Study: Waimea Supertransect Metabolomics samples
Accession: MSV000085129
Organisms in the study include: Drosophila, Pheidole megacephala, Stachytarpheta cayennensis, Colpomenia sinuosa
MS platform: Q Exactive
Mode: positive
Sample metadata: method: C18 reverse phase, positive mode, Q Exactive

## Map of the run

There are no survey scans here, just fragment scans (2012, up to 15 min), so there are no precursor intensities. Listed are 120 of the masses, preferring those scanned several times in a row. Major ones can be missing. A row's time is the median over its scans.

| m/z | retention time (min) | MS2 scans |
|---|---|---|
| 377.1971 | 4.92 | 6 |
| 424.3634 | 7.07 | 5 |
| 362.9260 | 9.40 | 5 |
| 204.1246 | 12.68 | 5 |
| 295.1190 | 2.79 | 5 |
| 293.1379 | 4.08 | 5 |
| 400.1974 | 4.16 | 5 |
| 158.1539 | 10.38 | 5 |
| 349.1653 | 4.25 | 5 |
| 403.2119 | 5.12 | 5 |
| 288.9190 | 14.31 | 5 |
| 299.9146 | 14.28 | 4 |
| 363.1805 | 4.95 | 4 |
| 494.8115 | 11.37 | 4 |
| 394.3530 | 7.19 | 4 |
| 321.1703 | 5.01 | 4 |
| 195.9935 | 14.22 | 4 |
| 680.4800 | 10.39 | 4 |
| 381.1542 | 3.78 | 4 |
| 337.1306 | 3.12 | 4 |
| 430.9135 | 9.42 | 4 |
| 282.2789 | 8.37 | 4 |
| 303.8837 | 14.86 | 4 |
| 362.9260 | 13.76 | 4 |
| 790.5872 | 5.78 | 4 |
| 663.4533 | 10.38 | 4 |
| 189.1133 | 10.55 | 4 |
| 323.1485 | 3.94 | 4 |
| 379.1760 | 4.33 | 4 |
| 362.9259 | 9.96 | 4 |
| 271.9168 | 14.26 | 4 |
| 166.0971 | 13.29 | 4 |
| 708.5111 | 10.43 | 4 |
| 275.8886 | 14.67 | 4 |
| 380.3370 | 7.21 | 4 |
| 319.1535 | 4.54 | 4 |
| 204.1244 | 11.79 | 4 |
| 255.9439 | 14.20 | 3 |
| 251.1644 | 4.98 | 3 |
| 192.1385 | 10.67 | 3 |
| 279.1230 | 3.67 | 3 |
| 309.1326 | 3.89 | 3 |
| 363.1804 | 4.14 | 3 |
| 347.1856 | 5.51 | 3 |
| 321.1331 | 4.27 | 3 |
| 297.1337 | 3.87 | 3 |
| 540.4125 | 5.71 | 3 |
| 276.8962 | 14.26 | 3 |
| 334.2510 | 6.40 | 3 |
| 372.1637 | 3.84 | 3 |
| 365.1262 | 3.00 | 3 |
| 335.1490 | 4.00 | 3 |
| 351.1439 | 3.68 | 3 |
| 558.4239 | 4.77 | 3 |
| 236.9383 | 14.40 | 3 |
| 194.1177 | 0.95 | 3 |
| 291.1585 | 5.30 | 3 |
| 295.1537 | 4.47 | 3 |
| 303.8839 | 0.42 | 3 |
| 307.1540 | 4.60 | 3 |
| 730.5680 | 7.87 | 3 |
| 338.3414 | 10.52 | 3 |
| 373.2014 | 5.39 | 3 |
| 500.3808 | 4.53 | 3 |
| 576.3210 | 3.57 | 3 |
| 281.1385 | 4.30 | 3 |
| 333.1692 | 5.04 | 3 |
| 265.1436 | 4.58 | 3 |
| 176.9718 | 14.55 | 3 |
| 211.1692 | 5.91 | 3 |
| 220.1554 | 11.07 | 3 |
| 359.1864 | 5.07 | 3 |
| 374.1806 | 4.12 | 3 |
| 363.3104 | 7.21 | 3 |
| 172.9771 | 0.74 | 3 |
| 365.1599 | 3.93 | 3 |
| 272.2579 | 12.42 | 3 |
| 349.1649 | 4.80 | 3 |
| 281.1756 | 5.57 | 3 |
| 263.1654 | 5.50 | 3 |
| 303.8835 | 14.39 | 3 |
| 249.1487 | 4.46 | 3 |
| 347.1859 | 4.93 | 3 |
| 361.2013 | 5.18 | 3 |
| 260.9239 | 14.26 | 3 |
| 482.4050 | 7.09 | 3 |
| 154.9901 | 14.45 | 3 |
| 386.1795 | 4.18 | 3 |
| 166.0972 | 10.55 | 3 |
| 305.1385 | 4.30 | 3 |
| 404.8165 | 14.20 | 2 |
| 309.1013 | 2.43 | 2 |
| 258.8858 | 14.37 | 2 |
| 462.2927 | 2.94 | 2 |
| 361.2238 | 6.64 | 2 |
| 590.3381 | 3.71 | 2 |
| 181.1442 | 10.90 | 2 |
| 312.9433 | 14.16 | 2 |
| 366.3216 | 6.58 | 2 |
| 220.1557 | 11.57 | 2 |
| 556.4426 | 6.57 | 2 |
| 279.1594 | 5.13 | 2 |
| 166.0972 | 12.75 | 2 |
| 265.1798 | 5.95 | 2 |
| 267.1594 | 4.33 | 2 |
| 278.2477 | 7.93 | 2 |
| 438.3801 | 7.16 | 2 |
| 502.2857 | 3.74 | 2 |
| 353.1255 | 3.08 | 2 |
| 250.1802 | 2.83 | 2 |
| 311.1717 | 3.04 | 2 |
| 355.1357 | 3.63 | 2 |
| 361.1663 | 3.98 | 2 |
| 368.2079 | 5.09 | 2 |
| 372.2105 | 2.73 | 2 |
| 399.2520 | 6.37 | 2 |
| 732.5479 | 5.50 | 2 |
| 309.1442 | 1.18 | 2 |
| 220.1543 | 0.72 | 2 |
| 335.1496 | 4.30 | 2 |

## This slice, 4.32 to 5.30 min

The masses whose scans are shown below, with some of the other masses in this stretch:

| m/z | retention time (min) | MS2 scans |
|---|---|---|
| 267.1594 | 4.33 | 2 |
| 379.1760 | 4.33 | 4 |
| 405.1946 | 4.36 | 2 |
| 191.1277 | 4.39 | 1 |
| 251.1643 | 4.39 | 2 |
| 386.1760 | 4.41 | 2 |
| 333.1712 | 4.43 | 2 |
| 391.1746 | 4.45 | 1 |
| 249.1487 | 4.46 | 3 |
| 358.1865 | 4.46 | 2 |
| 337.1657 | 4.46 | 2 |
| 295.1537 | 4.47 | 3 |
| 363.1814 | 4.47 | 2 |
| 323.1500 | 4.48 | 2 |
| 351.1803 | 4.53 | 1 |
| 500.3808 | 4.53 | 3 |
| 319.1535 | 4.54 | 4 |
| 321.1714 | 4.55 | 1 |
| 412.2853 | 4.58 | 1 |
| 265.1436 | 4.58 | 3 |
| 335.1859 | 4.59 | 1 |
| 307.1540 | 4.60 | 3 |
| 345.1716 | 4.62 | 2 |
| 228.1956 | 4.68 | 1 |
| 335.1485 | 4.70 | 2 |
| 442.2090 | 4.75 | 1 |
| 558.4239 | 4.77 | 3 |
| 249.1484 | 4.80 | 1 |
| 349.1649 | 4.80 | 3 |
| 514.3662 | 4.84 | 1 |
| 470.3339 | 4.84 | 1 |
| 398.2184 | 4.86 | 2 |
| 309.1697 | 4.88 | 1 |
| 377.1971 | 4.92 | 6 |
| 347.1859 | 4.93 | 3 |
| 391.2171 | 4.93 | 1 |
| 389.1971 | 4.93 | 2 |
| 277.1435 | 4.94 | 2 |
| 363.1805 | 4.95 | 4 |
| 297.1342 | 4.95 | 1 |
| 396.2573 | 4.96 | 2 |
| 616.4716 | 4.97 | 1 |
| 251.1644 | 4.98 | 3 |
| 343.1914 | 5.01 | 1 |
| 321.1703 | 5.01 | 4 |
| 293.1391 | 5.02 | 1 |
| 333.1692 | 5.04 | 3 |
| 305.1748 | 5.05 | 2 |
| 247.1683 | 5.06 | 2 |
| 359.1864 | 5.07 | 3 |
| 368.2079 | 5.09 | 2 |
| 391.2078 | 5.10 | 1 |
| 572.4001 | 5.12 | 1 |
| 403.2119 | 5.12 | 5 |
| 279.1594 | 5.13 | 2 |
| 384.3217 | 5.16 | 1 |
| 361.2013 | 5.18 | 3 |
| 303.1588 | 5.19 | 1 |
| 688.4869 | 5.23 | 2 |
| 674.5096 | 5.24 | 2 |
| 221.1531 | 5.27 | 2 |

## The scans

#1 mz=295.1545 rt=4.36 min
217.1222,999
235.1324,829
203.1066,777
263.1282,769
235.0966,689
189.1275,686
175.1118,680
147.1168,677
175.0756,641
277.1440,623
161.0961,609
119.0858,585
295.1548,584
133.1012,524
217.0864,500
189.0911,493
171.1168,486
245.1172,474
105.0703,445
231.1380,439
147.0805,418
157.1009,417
C16H23O5+; most likely C16H22O5 as [M+H]+. No structure assigned.
Annotated peaks: 105.0703 C8H9+ (loss of C8H14O5) | 119.0858 C9H11+ (loss of C7H12O5) | 133.1012 C10H13+ (loss of C6H10O5) | 147.0805 C10H11O+ (loss of C6H12O4) | 147.1168 C11H15+ (loss of C5H8O5) | 157.1009 C12H13+ (loss of C4H10O5) | 161.0961 C11H13O+ (loss of C5H10O4) | 171.1168 C13H15+ (loss of C3H8O5) | 175.0756 C11H11O2+ (loss of C5H12O3) | 175.1118 C12H15O+ (loss of C4H8O4) | 189.0911 C12H13O2+ (loss of C4H10O3) | 189.1275 C13H17O+ (loss of C3H6O4) | 203.1066 C13H15O2+ (loss of C3H8O3) | 217.0864 C13H13O3+ | 217.1222 C14H17O2+ (loss of C2H6O3) | 231.1380 C15H19O2+ (loss of CH2O2 + H2O) | 235.0966 C13H15O4+ (loss of C3H8O) | 235.1324 C14H19O3+ (loss of C2H4O2) | 245.1172 C15H17O3+ | 263.1282 C15H19O4+ (loss of CH4O) | 277.1440 C16H21O4+ (loss of H2O) | 295.1548 precursor

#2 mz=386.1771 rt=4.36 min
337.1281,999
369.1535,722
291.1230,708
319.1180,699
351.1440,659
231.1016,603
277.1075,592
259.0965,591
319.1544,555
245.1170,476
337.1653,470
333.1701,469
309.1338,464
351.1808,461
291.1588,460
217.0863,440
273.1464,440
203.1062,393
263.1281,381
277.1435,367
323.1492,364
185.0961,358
No annotation.

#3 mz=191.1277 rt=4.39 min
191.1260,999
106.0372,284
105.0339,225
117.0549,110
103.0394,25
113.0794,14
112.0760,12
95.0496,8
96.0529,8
Small ions: 117.0549 C5H9O3+, 103.0394 C4H7O3+.

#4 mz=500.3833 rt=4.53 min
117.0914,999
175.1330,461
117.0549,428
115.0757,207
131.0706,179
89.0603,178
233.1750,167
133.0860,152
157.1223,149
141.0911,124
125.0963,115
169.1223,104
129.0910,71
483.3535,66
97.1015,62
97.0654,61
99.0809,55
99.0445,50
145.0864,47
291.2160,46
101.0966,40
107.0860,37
Small ions: 117.0914 C6H13O2+, 117.0549 C5H9O3+, 115.0757 C6H11O2+, 99.0809 C6H11O+, 97.1015 C7H13+, 97.0654 C6H9O+, 89.0603 C4H9O2+. Possible markers: 89.0603 (polyethylene glycol unit).

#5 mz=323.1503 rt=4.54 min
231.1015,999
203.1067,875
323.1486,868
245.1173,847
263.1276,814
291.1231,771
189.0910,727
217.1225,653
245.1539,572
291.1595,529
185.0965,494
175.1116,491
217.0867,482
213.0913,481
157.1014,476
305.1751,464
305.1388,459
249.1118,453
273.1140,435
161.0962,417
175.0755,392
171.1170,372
C17H23O6+; most likely C17H22O6 as [M+H]+. No structure assigned.
Annotated peaks: 157.1014 C12H13+ (loss of C5H10O6) | 161.0962 C11H13O+ (loss of C6H10O5) | 171.1170 C13H15+ (loss of C4H8O6) | 175.0755 C11H11O2+ (loss of C6H12O4) | 175.1116 C12H15O+ (loss of C5H8O5) | 185.0965 C13H13O+ (loss of C4H10O5) | 189.0910 C12H13O2+ (loss of C5H10O4) | 203.1067 C13H15O2+ (loss of C4H8O4) | 213.0913 C14H13O2+ | 217.0867 C13H13O3+ (loss of C4H10O3) | 217.1225 C14H17O2+ (loss of C3H6O4) | 231.1015 C14H15O3+ (loss of C3H8O3) | 245.1173 C15H17O3+ (loss of C2H6O3) | 245.1539 C16H21O2+ (loss of CH2O4) | 249.1118 C14H17O4+ (loss of C3H6O2) | 263.1276 C15H19O4+ (loss of C2H4O2) | 273.1140 C16H17O4+ | 291.1231 C16H19O5+ (loss of CH4O) | 305.1388 C17H21O5+ (loss of H2O) | 323.1486 precursor

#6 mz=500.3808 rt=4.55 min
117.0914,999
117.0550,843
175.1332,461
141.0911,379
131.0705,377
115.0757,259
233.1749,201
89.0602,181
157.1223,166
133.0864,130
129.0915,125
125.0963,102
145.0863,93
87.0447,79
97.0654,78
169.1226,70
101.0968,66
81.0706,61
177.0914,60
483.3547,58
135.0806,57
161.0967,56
Tentatively PPG (8), CC(O)COC(C)COC(C)COC(C)COC(C)COC(C)COC(C)COC(C)CO or a related isomer (C24H50O9, [M+NH4]+). A better scan would help confirm this.
Structure candidates for C24H50O9 [M+NH4]+, most likely first: PPG (8), CC(O)COC(C)COC(C)COC(C)COC(C)COC(C)COC(C)COC(C)CO (0.16) | none of these (0.84)
Annotated peaks: 81.0706 C6H9+ | 87.0447 C4H7O2+ | 89.0602 C4H9O2+ | 97.0654 C6H9O+ | 101.0968 C6H13O+ | 115.0757 C6H11O2+ | 117.0550 C5H9O3+ | 117.0914 C6H13O2+ | 125.0963 C8H13O+ | 129.0915 C7H13O2+ | 131.0705 C6H11O3+ | 133.0864 C6H13O3+ | 135.0806 C9H11O+ | 141.0911 C8H13O2+ | 145.0863 C7H13O3+ | 157.1223 C9H17O2+ | 161.0967 C11H13O+ | 169.1226 C10H17O2+ | 175.1332 C9H19O3+ | 177.0914 C11H13O2+ | 233.1749 C12H25O4+ | 483.3547 C24H51O9+ (loss of NH3)

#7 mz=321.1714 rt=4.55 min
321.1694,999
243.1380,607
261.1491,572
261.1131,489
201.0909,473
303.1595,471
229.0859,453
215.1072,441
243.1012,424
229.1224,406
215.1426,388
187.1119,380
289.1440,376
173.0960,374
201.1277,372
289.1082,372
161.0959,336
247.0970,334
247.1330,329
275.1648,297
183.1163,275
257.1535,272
Tentative composition C18H25O5+.
Annotated peaks: 161.0959 C11H13O+ (loss of C7H12O4) | 173.0960 C12H13O+ (loss of C6H12O4) | 187.1119 C13H15O+ (loss of C5H10O4) | 201.0909 C13H13O2+ (loss of C5H12O3) | 201.1277 C14H17O+ (loss of C4H8O4) | 215.1072 C14H15O2+ (loss of C4H10O3) | 215.1426 C15H19O+ (loss of C3H6O4) | 229.1224 C15H17O2+ (loss of C3H8O3) | 243.1012 C15H15O3+ | 243.1380 C16H19O2+ (loss of C2H6O3) | 247.0970 C14H15O4+ (loss of C4H10O) | 247.1330 C15H19O3+ (loss of C3H6O2) | 257.1535 C17H21O2+ (loss of CH2O2 + H2O) | 261.1131 C15H17O4+ (loss of C3H8O) | 261.1491 C16H21O3+ (loss of C2H4O2) | 275.1648 C17H23O3+ (loss of CH2O2) | 289.1440 C17H21O4+ (loss of CH4O) | 303.1595 C18H23O4+ (loss of H2O) | 321.1694 precursor

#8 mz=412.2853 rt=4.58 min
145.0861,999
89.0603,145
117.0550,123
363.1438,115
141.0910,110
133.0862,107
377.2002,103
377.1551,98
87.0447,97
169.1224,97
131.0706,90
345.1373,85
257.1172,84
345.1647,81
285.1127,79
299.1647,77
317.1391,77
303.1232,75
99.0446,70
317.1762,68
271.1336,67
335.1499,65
Small ions: 117.0550 C5H9O3+, 99.0446 C5H7O2+, 89.0603 C4H9O2+, 87.0447 C4H7O2+.

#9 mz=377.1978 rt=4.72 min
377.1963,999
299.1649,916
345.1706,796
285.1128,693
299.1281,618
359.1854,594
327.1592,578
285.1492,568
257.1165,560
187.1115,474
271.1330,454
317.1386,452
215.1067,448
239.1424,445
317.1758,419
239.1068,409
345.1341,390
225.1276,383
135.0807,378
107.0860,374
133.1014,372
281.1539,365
Tentative composition C21H29O6+.
Annotated peaks: 107.0860 C8H11+ | 133.1014 C10H13+ | 135.0807 C9H11O+ | 187.1115 C13H15O+ (loss of C8H14O5) | 215.1067 C14H15O2+ (loss of C7H14O4) | 225.1276 C16H17O+ (loss of C5H12O5) | 271.1330 C17H19O3+ (loss of C4H10O3) | 281.1539 C19H21O2+ | 285.1492 C18H21O3+ (loss of C3H8O3) | 299.1281 C18H19O4+ | 299.1649 C19H23O3+ (loss of C2H6O3) | 317.1386 C18H21O5+ (loss of C3H8O) | 317.1758 C19H25O4+ (loss of C2H4O2) | 327.1592 C20H23O4+ | 345.1706 C20H25O5+ (loss of CH4O) | 359.1854 C21H27O5+ (loss of H2O) | 377.1963 precursor

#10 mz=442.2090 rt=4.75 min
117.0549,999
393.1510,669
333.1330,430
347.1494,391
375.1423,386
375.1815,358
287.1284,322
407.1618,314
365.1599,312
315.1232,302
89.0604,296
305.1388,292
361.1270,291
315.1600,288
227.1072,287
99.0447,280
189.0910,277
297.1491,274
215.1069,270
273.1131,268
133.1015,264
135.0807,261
Small ions: 133.1015 C10H13+, 117.0549 C5H9O3+, 99.0447 C5H7O2+, 89.0604 C4H9O2+. Possible markers: 89.0604 (polyethylene glycol unit).

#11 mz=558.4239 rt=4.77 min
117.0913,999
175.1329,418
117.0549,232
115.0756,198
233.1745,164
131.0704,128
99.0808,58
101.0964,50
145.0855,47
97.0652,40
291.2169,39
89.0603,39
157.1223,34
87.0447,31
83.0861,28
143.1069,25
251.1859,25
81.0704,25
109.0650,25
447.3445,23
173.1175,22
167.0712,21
[M+NH4]+ of C27H56O10; best candidate, uncertain: PPG (9), CC(O)COC(C)COC(C)COC(C)COC(C)COC(C)COC(C)COC(C)COC(C)CO. Likely class: Organooxygen compounds.
Structure candidates for C27H56O10 [M+NH4]+, most likely first: PPG (9), CC(O)COC(C)COC(C)COC(C)COC(C)COC(C)COC(C)COC(C)COC(C)CO (0.54) | none of these (0.46)
Annotated peaks: 97.0652 C6H9O+ | 99.0808 C6H11O+ | 101.0964 C6H13O+ | 115.0756 C6H11O2+ | 117.0549 C5H9O3+ | 117.0913 C6H13O2+ | 131.0704 C6H11O3+ | 145.0855 C7H13O3+ | 175.1329 C9H19O3+ | 233.1745 C12H25O4+

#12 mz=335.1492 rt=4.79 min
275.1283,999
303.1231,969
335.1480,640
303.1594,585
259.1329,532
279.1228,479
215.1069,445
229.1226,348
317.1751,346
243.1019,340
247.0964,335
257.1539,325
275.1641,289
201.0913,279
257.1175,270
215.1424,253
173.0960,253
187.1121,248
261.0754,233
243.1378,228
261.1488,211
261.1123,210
Reads as metal adduct ion.

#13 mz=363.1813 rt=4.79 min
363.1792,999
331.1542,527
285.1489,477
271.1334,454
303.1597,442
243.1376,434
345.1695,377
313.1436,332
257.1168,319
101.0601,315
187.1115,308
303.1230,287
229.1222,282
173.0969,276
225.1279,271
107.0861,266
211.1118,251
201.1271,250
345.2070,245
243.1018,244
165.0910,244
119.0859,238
C20H27O6+; most likely C20H26O6 as [M+H]+. No structure assigned.
Annotated peaks: 101.0601 C5H9O2+ | 107.0861 C8H11+ | 119.0859 C9H11+ | 165.0910 C10H13O2+ (loss of C10H14O4) | 173.0969 C12H13O+ (loss of C8H14O5) | 187.1115 C13H15O+ (loss of C7H12O5) | 201.1271 C14H17O+ (loss of C6H10O5) | 211.1118 C15H15O+ (loss of C5H12O5) | 225.1279 C16H17O+ (loss of C4H10O5) | 229.1222 C15H17O2+ (loss of C5H10O4) | 243.1018 C15H15O3+ (loss of C5H12O3) | 243.1376 C16H19O2+ (loss of C4H8O4) | 257.1168 C16H17O3+ (loss of C4H10O3) | 271.1334 C17H19O3+ (loss of C3H8O3) | 285.1489 C18H21O3+ (loss of C2H6O3) | 303.1230 C17H19O5+ (loss of C3H8O) | 303.1597 C18H23O4+ (loss of C2H4O2) | 313.1436 C19H21O4+ | 331.1542 C19H23O5+ (loss of CH4O) | 345.1695 C20H25O5+ (loss of H2O) | 363.1792 precursor

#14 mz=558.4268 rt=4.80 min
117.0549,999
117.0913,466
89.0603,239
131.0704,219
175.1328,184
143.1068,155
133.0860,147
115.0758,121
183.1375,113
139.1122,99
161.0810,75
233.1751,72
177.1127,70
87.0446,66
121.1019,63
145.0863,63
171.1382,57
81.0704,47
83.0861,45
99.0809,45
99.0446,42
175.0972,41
Small ions: 139.1122 C9H15O+, 121.1019 C9H13+, 117.0549 C5H9O3+, 115.0758 C6H11O2+, 89.0603 C4H9O2+, 87.0446 C4H7O2+. Possible markers: 89.0603 (polyethylene glycol unit).

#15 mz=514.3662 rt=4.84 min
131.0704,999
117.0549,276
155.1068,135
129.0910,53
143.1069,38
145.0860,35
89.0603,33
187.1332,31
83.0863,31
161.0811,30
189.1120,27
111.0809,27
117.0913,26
Small ions: 117.0549 C5H9O3+. Ranked ion formulas (unconfirmed): C28H53NO5P+, score 0.20.

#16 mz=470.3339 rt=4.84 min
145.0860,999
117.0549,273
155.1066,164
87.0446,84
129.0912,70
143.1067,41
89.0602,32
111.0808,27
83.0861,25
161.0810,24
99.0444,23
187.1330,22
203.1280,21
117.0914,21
Small ions: 117.0549 C5H9O3+, 87.0446 C4H7O2+. Ranked ion formulas (unconfirmed): C22H48NO9+, score 0.11.

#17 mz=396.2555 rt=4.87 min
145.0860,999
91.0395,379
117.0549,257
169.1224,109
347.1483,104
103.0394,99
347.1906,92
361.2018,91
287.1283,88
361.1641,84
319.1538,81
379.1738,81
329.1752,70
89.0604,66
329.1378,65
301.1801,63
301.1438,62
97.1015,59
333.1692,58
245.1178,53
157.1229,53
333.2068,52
Small ions: 157.1229 C9H17O2+, 117.0549 C5H9O3+, 103.0394 C4H7O3+, 97.1015 C7H13+, 91.0395 C3H7O3+, 89.0604 C4H9O2+. Ranked ion formulas (unconfirmed): C22H38NO3S+, score 0.18.

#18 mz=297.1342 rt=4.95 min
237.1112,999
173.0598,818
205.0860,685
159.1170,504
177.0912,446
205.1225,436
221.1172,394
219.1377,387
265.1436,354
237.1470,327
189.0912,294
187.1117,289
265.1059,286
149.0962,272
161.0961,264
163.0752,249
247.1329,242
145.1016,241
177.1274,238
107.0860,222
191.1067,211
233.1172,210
C15H21O6+; most likely C15H20O6 as [M+H]+. No structure assigned.
Annotated peaks: 107.0860 C8H11+ (loss of C7H10O6) | 145.1016 C11H13+ (loss of C4H8O6) | 149.0962 C10H13O+ (loss of C5H8O5) | 159.1170 C12H15+ (loss of C3H6O6) | 161.0961 C11H13O+ (loss of C4H8O5) | 163.0752 C10H11O2+ (loss of C5H10O4) | 177.0912 C11H13O2+ (loss of C4H8O4) | 177.1274 C12H17O+ (loss of C3H4O5) | 187.1117 C13H15O+ (loss of C2H6O5) | 189.0912 C12H13O2+ (loss of C3H8O4) | 191.1067 C12H15O2+ (loss of C3H6O4) | 205.0860 C12H13O3+ (loss of C3H8O3) | 205.1225 C13H17O2+ (loss of C2H4O4) | 219.1377 C14H19O2+ (loss of CH2O4) | 221.1172 C13H17O3+ (loss of C2H4O3) | 233.1172 C14H17O3+ (loss of CH2O2 + H2O)

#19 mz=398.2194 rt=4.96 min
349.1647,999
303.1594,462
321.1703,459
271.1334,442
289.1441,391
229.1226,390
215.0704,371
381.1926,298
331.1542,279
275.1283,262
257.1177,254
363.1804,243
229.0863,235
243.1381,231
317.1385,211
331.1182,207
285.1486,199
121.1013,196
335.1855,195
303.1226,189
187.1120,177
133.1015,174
C20H32NO7+; most likely C20H28O7 as [M+NH4]+. No structure assigned.
Annotated peaks: 121.1013 C9H13+ | 133.1015 C10H13+ | 187.1120 C13H15O+ | 215.0704 C13H11O3+ | 271.1334 C17H19O3+ | 285.1486 C18H21O3+ | 289.1441 C17H21O4+ | 303.1226 C17H19O5+ | 303.1594 C18H23O4+ | 317.1385 C18H21O5+ | 321.1703 C18H25O5+ (loss of C2H7NO2) | 331.1542 C19H23O5+ | 335.1855 C19H27O5+ (loss of CH5NO2) | 349.1647 C19H25O6+ | 363.1804 C20H27O6+ (loss of H2O + NH3) | 381.1926 C20H29O7+ (loss of NH3)

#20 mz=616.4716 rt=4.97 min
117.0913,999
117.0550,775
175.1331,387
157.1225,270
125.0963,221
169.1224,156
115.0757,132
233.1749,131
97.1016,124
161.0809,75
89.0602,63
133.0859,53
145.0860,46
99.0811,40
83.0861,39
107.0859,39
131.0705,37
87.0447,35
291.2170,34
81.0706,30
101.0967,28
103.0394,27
Small ions: 117.0913 C6H13O2+, 117.0550 C5H9O3+, 115.0757 C6H11O2+, 97.1016 C7H13+, 89.0602 C4H9O2+. Ranked ion formulas (unconfirmed): C34H67NO6P+, score 0.40.

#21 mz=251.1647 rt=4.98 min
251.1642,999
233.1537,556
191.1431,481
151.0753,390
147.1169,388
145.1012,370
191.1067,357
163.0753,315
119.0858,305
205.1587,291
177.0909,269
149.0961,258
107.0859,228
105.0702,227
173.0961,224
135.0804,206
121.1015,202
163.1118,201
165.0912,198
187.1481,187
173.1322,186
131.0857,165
C15H23O3+; most likely C15H22O3 as [M+H]+. No structure assigned.
Annotated peaks: 105.0702 C8H9+ (loss of C7H14O3) | 107.0859 C8H11+ (loss of C7H12O3) | 119.0858 C9H11+ (loss of C6H12O3) | 121.1015 C9H13+ (loss of C6H10O3) | 131.0857 C10H11+ (loss of C5H12O3) | 135.0804 C9H11O+ (loss of C6H12O2) | 145.1012 C11H13+ (loss of C4H10O3) | 147.1169 C11H15+ (loss of C4H8O3) | 149.0961 C10H13O+ (loss of C5H10O2) | 151.0753 C9H11O2+ (loss of C6H12O) | 163.0753 C10H11O2+ (loss of C5H12O) | 163.1118 C11H15O+ (loss of C4H8O2) | 165.0912 C10H13O2+ (loss of C5H10O) | 173.0961 C12H13O+ | 173.1322 C13H17+ (loss of C2H6O3) | 177.0909 C11H13O2+ (loss of C4H10O) | 187.1481 C14H19+ (loss of CH2O2 + H2O) | 191.1067 C12H15O2+ (loss of C3H8O) | 191.1431 C13H19O+ (loss of C2H4O2) | 205.1587 C14H21O+ (loss of CH2O2) | 233.1537 C15H21O2+ (loss of H2O) | 251.1642 precursor

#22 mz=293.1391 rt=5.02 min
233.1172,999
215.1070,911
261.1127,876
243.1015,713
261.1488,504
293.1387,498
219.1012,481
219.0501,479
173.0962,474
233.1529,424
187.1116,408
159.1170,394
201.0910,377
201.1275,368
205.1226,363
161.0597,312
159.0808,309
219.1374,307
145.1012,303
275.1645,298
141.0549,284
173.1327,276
The ion is C16H21O5+.
Annotated peaks: 141.0549 C7H9O3+ (loss of C9H12O2) | 145.1012 C11H13+ (loss of C5H8O5) | 159.0808 C11H11O+ (loss of C5H10O4) | 159.1170 C12H15+ (loss of C4H6O5) | 161.0597 C10H9O2+ (loss of C6H12O3) | 173.0962 C12H13O+ (loss of C4H8O4) | 173.1327 C13H17+ (loss of C3H4O5) | 187.1116 C13H15O+ (loss of C3H6O4) | 201.0910 C13H13O2+ (loss of C3H8O3) | 201.1275 C14H17O+ (loss of C2H4O4) | 205.1226 C13H17O2+ (loss of C3H4O3) | 215.1070 C14H15O2+ (loss of C2H6O3) | 219.1012 C13H15O3+ (loss of C3H6O2) | 233.1172 C14H17O3+ (loss of C2H4O2) | 243.1015 C15H15O3+ | 261.1127 C15H17O4+ (loss of CH4O) | 293.1387 precursor

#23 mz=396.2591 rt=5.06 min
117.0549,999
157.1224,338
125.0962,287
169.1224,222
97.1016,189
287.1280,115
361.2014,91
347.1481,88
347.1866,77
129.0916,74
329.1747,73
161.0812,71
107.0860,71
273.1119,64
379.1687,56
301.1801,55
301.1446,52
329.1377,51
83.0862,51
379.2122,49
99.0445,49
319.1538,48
C18H38NO8+; most likely C18H34O8 as [M+NH4]+. No structure assigned.
Annotated peaks: 83.0862 C6H11+ | 97.1016 C7H13+ | 99.0445 C5H7O2+ | 107.0860 C8H11+ | 117.0549 C5H9O3+ | 125.0962 C8H13O+ | 129.0916 C7H13O2+ | 157.1224 C9H17O2+ | 161.0812 C7H13O4+ | 169.1224 C10H17O2+

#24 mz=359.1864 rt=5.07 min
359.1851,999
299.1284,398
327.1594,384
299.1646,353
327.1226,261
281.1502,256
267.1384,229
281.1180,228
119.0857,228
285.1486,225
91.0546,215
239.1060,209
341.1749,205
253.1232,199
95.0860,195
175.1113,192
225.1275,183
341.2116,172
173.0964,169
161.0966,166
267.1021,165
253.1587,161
The ion is C21H27O5+. May be an in-source fragment.
Annotated peaks: 91.0546 C7H7+ | 95.0860 C7H11+ | 119.0857 C9H11+ | 161.0966 C11H13O+ (loss of C10H14O4) | 173.0964 C12H13O+ (loss of C9H14O4) | 175.1113 C12H15O+ (loss of C9H12O4) | 225.1275 C16H17O+ (loss of C5H10O4) | 253.1232 C17H17O2+ (loss of C4H10O3) | 253.1587 C18H21O+ (loss of C3H6O4) | 267.1384 C18H19O2+ (loss of C3H8O3) | 281.1180 C18H17O3+ | 285.1486 C18H21O3+ (loss of C3H6O2) | 299.1284 C18H19O4+ (loss of C3H8O) | 299.1646 C19H23O3+ (loss of C2H4O2) | 327.1594 C20H23O4+ (loss of CH4O) | 341.1749 C21H25O4+ (loss of H2O) | 359.1851 precursor

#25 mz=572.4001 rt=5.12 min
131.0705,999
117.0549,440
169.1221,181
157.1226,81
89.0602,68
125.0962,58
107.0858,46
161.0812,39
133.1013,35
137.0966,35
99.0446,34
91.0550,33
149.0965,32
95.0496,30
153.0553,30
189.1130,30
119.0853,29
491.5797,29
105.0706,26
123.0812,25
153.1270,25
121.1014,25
Tentative composition C40H50N3+. This ion alone may not settle the call. Some main peaks are unassigned, so the spectrum may be mixed.

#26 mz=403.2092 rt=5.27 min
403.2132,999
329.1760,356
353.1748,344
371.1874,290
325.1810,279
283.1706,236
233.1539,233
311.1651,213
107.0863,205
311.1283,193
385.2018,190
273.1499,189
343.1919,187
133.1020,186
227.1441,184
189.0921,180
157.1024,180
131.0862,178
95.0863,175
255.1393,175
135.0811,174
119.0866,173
Tentative composition C23H31O6+. A better scan would help confirm this.
Annotated peaks: 95.0863 C7H11+ | 107.0863 C8H11+ | 119.0866 C9H11+ | 131.0862 C10H11+ | 133.1020 C10H13+ | 135.0811 C9H11O+ | 157.1024 C12H13+ | 189.0921 C12H13O2+ | 227.1441 C16H19O+ (loss of C7H12O5) | 233.1539 C15H21O2+ (loss of C8H10O4) | 255.1393 C17H19O2+ (loss of C6H12O4) | 273.1499 C17H21O3+ (loss of C6H10O3) | 283.1706 C19H23O2+ (loss of C4H8O4) | 311.1651 C20H23O3+ (loss of C3H8O3) | 325.1810 C21H25O3+ (loss of C2H6O3) | 329.1760 C20H25O4+ (loss of C3H6O2) | 343.1919 C21H27O4+ (loss of C2H4O2) | 353.1748 C22H25O4+ | 371.1874 C22H27O5+ (loss of CH4O) | 385.2018 C23H29O5+ (loss of H2O) | 403.2132 precursor

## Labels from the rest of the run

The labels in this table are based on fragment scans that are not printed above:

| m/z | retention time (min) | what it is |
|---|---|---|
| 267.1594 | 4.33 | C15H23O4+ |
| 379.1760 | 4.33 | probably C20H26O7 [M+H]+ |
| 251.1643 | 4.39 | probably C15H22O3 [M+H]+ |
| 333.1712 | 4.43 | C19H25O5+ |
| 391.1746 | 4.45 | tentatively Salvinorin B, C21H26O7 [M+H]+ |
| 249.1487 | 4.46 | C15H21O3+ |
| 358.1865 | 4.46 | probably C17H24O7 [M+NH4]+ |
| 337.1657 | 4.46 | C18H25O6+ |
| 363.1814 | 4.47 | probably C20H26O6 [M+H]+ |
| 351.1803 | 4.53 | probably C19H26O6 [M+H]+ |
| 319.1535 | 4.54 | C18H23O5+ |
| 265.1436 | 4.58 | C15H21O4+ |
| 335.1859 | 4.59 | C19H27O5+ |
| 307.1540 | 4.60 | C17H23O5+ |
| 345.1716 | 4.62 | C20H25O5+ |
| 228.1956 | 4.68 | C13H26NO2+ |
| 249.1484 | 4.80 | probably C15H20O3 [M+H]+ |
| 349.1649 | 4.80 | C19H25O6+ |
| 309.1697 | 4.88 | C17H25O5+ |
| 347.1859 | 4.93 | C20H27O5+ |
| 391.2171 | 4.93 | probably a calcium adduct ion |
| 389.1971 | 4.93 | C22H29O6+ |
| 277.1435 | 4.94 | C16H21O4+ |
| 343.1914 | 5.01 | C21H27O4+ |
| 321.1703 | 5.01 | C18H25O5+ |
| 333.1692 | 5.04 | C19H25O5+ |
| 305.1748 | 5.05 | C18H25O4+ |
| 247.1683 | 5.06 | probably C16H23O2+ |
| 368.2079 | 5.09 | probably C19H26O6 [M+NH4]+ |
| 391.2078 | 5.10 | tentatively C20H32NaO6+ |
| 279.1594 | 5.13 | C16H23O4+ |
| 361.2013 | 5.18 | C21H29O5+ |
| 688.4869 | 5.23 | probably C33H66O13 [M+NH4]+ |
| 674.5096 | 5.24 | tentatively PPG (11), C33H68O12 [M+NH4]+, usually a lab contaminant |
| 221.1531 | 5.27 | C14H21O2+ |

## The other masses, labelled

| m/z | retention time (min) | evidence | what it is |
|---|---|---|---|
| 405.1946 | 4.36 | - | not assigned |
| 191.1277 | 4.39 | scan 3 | not assigned |
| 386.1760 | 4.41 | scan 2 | not assigned |
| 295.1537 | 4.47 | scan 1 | probably C16H22O5 [M+H]+ |
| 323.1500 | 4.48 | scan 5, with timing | probably [M+H-H2O]+ of the molecule that gives 358.1865 (C17H24O7) |
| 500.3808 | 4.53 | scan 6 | tentatively PPG (8) or an isomer, C24H50O9 [M+NH4]+, usually a lab contaminant |
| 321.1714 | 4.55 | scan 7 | tentatively C18H25O5+ |
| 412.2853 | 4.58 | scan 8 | not assigned |
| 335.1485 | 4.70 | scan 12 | probably a metal adduct ion |
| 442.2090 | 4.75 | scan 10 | not assigned |
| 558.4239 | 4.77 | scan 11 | tentatively PPG (9), C27H56O10 [M+NH4]+, usually a lab contaminant |
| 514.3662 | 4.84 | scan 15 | not assigned |
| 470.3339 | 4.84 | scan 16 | not assigned |
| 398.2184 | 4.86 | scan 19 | probably C20H28O7 [M+NH4]+ |
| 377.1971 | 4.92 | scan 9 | tentatively C21H29O6+ |
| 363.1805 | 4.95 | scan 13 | probably C20H26O6 [M+H]+ |
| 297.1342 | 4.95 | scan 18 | probably C15H20O6 [M+H]+ |
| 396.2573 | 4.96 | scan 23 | probably C18H34O8 [M+NH4]+ |
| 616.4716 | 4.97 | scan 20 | not assigned |
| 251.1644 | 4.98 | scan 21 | probably C15H22O3 [M+H]+ |
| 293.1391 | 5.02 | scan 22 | C16H21O5+ |
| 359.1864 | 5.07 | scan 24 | C21H27O5+ |
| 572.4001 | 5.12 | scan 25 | tentatively C40H50N3+ (the spectrum may be mixed) |
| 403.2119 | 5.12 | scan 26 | tentatively C23H31O6+ |
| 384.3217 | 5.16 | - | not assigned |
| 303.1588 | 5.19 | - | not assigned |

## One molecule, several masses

- At 4.46 min, 2 masses probably come from one molecule, C17H24O7: 358.1865 [M+NH4]+ and 323.1500 [M+H-H2O]+.